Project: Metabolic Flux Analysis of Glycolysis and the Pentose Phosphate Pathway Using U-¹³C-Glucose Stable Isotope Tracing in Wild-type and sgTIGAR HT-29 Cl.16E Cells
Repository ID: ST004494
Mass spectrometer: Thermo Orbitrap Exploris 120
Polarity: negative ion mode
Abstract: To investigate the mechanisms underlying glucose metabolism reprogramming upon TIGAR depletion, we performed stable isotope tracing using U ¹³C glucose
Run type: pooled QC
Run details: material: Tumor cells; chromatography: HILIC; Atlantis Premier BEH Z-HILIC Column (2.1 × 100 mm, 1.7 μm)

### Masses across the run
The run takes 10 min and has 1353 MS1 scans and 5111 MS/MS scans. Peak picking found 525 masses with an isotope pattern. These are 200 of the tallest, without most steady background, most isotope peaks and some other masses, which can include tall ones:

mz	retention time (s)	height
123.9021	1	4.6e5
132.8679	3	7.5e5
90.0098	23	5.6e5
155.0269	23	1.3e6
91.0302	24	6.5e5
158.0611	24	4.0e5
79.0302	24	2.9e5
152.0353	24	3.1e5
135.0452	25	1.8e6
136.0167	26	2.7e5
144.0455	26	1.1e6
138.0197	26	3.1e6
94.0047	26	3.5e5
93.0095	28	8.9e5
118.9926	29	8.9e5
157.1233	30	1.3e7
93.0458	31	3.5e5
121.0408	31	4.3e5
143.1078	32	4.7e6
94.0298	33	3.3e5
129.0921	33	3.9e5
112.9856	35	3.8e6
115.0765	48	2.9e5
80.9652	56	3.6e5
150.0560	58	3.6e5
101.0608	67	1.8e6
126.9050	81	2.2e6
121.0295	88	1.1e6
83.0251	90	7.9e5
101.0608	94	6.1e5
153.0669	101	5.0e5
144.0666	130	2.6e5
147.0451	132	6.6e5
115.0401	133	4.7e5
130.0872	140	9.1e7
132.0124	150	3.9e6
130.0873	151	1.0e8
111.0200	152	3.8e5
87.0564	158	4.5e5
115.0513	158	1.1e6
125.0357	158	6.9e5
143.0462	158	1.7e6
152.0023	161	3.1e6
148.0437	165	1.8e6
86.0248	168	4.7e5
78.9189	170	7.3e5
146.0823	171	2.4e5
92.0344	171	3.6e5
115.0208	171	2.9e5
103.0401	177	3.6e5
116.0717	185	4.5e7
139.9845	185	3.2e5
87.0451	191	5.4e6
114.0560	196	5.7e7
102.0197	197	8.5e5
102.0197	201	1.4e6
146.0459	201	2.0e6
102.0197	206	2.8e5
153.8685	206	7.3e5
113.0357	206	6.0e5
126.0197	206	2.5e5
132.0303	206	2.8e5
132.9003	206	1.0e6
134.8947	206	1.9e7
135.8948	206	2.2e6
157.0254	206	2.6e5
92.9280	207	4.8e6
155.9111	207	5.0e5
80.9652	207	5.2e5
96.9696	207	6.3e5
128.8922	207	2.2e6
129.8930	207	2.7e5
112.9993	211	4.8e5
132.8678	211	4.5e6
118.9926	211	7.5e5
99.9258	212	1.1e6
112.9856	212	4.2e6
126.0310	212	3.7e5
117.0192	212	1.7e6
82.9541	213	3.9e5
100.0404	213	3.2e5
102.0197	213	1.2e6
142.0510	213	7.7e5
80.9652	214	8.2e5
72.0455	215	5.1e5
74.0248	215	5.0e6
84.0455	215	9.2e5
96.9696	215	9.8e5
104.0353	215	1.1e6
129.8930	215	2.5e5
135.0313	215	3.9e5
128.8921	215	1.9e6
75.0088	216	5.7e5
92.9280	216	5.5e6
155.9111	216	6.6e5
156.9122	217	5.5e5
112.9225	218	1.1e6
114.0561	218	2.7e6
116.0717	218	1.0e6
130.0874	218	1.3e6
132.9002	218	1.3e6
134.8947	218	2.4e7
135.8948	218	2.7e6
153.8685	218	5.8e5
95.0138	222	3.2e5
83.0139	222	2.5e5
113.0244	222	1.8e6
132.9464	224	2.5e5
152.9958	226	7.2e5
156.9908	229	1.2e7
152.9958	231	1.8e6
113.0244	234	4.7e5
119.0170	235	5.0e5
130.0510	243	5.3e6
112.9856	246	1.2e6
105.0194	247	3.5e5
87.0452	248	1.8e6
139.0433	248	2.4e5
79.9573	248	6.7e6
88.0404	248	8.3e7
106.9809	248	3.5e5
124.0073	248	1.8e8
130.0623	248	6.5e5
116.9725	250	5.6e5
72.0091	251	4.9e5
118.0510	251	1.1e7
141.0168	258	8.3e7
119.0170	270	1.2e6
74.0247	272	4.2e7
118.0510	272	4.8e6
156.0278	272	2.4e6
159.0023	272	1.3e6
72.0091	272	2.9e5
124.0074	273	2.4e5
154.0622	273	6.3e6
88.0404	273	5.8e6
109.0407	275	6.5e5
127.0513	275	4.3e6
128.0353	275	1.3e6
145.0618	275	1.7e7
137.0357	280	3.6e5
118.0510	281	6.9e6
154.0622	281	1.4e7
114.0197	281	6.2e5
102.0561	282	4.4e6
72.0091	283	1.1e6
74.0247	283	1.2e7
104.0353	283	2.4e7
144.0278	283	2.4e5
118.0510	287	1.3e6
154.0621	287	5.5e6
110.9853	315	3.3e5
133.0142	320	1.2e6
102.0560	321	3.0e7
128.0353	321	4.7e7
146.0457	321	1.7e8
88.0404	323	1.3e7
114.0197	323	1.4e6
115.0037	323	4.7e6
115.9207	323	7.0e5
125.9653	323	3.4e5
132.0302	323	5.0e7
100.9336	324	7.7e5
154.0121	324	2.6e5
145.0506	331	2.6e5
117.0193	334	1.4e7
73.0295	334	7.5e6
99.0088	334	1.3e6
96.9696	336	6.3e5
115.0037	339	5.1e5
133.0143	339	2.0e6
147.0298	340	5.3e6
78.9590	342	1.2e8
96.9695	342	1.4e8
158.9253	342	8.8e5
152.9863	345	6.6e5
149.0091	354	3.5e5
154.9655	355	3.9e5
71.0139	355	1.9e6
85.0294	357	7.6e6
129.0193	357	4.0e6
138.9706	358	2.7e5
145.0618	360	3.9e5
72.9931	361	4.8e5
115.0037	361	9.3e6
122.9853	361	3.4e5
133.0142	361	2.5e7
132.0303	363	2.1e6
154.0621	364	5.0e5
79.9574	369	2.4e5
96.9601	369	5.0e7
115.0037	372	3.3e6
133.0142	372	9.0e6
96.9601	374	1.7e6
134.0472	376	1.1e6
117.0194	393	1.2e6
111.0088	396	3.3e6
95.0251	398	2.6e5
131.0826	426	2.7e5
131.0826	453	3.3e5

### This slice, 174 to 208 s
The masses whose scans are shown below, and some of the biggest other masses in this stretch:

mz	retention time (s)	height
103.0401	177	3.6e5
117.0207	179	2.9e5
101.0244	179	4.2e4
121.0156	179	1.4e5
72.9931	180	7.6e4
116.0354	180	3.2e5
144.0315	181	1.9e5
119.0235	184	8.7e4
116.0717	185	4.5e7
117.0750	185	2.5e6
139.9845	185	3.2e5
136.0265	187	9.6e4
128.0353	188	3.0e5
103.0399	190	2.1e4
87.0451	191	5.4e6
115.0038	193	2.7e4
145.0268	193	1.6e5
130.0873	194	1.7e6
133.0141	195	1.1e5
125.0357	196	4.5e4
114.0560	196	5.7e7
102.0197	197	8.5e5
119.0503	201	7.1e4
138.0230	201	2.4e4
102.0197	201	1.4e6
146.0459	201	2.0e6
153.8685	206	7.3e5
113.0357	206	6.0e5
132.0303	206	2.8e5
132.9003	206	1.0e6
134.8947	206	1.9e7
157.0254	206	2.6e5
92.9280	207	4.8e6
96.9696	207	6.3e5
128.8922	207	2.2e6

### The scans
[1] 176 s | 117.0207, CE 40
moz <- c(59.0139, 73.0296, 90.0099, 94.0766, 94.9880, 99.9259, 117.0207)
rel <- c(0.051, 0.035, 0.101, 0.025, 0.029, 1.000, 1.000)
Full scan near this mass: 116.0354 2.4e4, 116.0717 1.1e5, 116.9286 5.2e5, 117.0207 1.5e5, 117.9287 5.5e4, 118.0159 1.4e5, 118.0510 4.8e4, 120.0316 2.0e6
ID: Reads as inorganic or metal-containing ion. The spectrum may be mixed.

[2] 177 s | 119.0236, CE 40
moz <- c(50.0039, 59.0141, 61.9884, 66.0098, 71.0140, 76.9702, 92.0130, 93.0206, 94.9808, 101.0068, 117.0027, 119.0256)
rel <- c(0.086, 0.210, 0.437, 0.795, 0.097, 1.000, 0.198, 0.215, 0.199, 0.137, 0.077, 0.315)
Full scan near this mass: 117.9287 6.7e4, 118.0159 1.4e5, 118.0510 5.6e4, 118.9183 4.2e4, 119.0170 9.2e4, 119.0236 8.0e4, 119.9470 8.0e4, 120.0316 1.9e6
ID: By mass alone: 71.0140 C3H3O2-, 59.0141 C2H3O2-. The spectrum may be mixed.

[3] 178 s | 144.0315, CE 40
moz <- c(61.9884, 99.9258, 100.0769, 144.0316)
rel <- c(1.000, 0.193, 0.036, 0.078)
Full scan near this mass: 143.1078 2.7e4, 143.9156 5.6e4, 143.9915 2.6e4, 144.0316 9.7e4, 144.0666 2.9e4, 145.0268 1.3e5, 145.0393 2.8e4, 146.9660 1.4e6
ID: Ion formula probably C6H2N5-. Some main peaks are unassigned, so the spectrum may be mixed. The spectrum may be mixed.

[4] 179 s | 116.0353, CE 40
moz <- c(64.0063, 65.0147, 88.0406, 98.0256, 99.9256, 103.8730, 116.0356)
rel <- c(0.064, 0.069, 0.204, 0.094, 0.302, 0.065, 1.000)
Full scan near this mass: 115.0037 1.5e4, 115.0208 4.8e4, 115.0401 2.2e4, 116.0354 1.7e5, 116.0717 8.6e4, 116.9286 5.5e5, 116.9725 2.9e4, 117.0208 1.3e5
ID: Neutral losses: H2O to 98.0256, CO to 88.0406. By mass alone: 88.0406 C3H6NO2-.

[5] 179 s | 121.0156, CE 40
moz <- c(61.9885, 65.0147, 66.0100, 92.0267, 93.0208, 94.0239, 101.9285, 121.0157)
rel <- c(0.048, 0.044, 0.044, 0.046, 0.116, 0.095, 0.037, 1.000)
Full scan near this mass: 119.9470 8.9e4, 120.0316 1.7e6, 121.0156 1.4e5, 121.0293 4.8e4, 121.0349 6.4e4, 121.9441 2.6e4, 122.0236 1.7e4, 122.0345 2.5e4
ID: Ion formula probably C4HN4O-.

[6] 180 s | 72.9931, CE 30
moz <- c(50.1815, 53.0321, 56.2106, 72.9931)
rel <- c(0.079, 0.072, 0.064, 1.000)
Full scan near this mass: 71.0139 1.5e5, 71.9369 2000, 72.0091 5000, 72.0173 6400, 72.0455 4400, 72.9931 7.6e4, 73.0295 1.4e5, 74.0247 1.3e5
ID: The ion is C2HO3-. Another ion of the same compound would help confirm this. The spectrum may be mixed.

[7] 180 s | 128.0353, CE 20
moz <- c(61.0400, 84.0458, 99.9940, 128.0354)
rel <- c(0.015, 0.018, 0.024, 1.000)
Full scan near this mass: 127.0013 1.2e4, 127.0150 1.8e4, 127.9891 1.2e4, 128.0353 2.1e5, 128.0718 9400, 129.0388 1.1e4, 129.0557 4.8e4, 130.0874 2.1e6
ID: The ion is C5H6NO3-.

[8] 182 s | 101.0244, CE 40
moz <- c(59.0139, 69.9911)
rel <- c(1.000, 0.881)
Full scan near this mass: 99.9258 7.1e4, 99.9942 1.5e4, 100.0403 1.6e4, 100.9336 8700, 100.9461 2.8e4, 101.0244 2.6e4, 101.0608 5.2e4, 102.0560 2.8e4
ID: The ion is C4H5O3-. A better scan would help confirm this. The spectrum may be mixed.
Peaks:
- 59.0139: C2H3O2- (C2H2O lost)

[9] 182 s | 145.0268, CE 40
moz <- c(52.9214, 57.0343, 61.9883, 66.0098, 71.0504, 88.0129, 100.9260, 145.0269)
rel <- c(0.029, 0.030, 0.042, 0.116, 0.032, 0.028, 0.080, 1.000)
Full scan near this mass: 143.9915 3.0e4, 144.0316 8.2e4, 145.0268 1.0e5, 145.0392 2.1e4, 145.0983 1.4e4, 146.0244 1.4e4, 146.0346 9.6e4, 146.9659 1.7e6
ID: The ion is C5HN6-. A better scan would help confirm this.

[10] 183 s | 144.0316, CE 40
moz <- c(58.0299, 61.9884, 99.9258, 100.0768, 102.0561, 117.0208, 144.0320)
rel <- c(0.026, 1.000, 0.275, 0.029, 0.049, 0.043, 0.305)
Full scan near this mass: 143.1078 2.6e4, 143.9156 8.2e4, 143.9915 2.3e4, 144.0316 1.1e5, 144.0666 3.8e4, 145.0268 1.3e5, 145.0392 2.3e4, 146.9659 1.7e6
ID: Ion formula probably C6H2N5-. Some main peaks are unassigned, so the spectrum may be mixed. The spectrum may be mixed.

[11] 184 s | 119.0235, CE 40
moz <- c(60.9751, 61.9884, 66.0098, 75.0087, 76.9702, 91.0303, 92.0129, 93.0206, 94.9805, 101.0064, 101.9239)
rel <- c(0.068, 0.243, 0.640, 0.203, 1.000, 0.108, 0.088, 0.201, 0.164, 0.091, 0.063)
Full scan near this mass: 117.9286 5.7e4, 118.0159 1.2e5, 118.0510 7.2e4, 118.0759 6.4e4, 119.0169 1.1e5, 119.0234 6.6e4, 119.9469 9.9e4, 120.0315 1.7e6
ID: By mass alone: 91.0303 C5H3N2-, 75.0087 C2H3O3-. The spectrum may be mixed.

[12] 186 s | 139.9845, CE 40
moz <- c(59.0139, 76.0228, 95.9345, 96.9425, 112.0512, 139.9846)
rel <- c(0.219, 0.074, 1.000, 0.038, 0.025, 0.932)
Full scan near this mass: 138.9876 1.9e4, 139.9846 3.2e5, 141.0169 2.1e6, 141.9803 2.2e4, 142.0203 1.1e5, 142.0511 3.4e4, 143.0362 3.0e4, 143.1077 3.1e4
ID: Likely formula C2H7NO2S2 ([M-H]-, ion C2H6NO2S2-).
Peaks:
- 59.0139: C2H3O2- (H3NS2 lost)
- 76.0228: C2H6NS- (O2S lost)
- 139.9846: precursor
Chance of each structure for C2H7NO2S2 [M-H]-:
- 0.51 [hydroxysulfonothioyl(methyl)amino]methane, CN(C)S(=O)(O)=S
- 0.12 Thiotaurine, NCCS(=O)(O)=S
- 0.04 (hydroxysulfonothioylamino)ethane, CCNS(=O)(O)=S
- 0.33 none of these

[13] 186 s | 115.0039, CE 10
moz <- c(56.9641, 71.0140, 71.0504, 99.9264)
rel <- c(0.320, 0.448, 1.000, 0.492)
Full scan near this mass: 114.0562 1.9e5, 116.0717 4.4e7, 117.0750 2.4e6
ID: Ion formula probably C4H3O4-.

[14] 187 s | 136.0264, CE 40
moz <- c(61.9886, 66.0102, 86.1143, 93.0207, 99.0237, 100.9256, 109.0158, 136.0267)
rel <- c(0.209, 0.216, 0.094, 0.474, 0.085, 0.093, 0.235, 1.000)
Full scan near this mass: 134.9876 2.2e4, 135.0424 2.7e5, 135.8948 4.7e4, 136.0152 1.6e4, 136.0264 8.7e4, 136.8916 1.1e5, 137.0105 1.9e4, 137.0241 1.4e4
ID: The ion is C4H2N5O-.

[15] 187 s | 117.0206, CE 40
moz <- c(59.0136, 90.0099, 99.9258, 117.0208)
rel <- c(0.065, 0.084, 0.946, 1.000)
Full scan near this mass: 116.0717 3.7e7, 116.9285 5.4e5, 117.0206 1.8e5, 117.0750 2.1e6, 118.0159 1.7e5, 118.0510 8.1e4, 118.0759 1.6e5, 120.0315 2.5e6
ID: Reads as inorganic or metal-containing ion. A better scan would help confirm this. The spectrum may be mixed.

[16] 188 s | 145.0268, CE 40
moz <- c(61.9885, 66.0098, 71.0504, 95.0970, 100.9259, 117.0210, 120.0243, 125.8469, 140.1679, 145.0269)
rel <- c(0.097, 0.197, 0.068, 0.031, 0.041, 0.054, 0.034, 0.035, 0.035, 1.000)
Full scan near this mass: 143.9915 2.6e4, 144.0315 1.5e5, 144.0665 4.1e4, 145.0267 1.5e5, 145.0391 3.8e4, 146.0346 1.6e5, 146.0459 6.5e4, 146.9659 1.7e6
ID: The ion is C5HN6-. A better scan would help confirm this.

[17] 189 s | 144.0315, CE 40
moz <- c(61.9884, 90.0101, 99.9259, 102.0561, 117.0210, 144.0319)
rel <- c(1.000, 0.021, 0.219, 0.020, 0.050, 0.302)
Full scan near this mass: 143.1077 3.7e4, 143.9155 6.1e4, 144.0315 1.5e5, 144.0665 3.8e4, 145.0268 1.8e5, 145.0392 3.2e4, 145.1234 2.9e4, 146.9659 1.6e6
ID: Ion formula probably C6H2N5-. Some main peaks are unassigned, so the spectrum may be mixed.

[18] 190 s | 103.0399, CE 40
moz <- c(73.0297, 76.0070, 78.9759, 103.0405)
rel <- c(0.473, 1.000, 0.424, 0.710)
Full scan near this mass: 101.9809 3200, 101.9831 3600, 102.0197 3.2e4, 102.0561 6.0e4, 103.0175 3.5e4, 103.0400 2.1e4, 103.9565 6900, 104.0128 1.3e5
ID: Ion formula probably C4H7O3-. The spectrum may be mixed.

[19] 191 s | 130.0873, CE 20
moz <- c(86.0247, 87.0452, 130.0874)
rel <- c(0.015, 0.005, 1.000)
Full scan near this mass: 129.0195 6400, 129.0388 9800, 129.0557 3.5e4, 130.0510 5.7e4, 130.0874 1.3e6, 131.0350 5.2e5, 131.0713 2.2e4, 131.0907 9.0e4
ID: Likely formula C6H13NO2 ([M-H]-, ion C6H12NO2-). A better scan would help confirm this.
Peaks:
- 86.0247: C3H4NO2- (C3H8 lost)
- 87.0452: C4H7O2- (C2H5N lost)
- 130.0874: precursor

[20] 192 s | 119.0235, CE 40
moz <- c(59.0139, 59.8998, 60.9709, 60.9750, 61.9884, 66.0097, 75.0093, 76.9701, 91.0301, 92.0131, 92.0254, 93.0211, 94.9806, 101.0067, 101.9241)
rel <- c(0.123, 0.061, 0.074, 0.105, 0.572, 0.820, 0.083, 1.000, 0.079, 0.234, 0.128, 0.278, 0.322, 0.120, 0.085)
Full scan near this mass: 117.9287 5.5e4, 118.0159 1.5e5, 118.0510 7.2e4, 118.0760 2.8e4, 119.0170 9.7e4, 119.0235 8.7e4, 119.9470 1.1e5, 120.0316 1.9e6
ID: By mass alone: 91.0301 C5H3N2-, 75.0093 C2H3O3-, 59.0139 C2H3O2-. The spectrum may be mixed.

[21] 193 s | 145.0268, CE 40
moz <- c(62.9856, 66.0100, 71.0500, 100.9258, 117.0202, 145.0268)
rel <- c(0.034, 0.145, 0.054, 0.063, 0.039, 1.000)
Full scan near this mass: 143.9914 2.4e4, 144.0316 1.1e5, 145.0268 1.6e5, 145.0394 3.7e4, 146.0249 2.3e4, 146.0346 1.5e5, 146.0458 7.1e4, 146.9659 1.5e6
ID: Ion formula probably C5HN6-.

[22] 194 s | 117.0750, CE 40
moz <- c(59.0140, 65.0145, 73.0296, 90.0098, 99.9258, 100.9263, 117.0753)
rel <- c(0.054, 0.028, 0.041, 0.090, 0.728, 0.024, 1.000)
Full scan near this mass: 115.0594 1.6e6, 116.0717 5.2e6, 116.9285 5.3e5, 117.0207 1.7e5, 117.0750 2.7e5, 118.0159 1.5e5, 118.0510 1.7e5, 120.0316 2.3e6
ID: The ion is C5H10NO2-. What was isolated is the M+1 isotope of that ion. The spectrum may be mixed.

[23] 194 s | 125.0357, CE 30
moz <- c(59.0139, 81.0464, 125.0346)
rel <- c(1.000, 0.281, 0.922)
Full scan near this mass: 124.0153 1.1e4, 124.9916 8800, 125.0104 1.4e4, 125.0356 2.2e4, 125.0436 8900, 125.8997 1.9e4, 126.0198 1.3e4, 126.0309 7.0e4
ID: Likely formula C5H6N2O2 ([M-H]-, ion C5H5N2O2-).
Peaks:
- 59.0139: C2H3O2- (C3H2N2 lost)
- 81.0464: C4H5N2- (CO2 lost)
- 125.0346: precursor

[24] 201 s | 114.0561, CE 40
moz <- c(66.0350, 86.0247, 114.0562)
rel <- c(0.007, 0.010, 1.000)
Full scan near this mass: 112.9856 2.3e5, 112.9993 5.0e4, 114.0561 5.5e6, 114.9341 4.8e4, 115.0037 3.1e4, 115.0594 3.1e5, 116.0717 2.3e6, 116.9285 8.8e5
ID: The ion is C5H8NO2-.
Peaks:
- 66.0350: C4H4N- (CH4O2 lost)
- 86.0247: C3H4NO2- (C2H4 lost)
- 114.0562: precursor

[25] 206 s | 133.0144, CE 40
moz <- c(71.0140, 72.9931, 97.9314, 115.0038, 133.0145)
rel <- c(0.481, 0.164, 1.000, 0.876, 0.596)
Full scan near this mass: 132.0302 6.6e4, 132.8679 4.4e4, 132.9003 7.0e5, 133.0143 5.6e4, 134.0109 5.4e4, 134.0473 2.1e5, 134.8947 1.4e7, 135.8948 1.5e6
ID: The ion is C4H5O5-. The spectrum may be mixed.
Peaks:
- 71.0140: C3H3O2- (CH2O3 lost)
- 72.9931: C2HO3- (C2H4O2 lost)
- 115.0038: C4H3O4- (H2O lost)
- 133.0145: precursor

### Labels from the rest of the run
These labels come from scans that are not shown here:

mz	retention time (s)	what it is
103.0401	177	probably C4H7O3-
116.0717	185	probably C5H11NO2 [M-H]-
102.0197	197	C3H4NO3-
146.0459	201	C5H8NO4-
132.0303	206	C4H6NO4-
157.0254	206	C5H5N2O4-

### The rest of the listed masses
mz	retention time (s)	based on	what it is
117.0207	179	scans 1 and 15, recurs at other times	probably an inorganic or metal-containing ion (perhaps background, or a peak's tail)
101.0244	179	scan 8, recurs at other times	probably C4H5O3- (the spectrum may be mixed) (perhaps background, or a peak's tail)
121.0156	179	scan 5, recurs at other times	tentatively C4HN4O- (perhaps background, or a peak's tail)
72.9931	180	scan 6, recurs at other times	probably C2HO3- (the spectrum may be mixed) (perhaps background, or a peak's tail)
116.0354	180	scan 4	unassigned
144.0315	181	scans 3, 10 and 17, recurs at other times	tentatively C6H2N5- (the spectrum may be mixed) (perhaps background, or a peak's tail)
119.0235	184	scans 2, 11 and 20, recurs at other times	unassigned (perhaps background, or a peak's tail)
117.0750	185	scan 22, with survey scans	probably an isotope peak of 116.0717
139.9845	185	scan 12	probably C2H7NO2S2 [M-H]-
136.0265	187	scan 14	C4H2N5O-
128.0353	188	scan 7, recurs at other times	probably C5H6NO3- (perhaps background, or a peak's tail)
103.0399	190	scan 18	tentatively C4H7O3- (the spectrum may be mixed)
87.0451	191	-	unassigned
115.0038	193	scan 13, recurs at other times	tentatively C4H3O4- (perhaps background, or a peak's tail)
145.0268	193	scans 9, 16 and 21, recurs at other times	probably C5HN6- (perhaps background, or a peak's tail)
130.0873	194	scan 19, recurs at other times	probably C6H13NO2 [M-H]- (perhaps background, or a peak's tail)
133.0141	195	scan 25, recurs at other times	C4H5O5- (the spectrum may be mixed) (perhaps background, or a peak's tail)
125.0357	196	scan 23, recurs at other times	probably C5H6N2O2 [M-H]- (perhaps background, or a peak's tail)
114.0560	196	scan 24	C5H8NO2-
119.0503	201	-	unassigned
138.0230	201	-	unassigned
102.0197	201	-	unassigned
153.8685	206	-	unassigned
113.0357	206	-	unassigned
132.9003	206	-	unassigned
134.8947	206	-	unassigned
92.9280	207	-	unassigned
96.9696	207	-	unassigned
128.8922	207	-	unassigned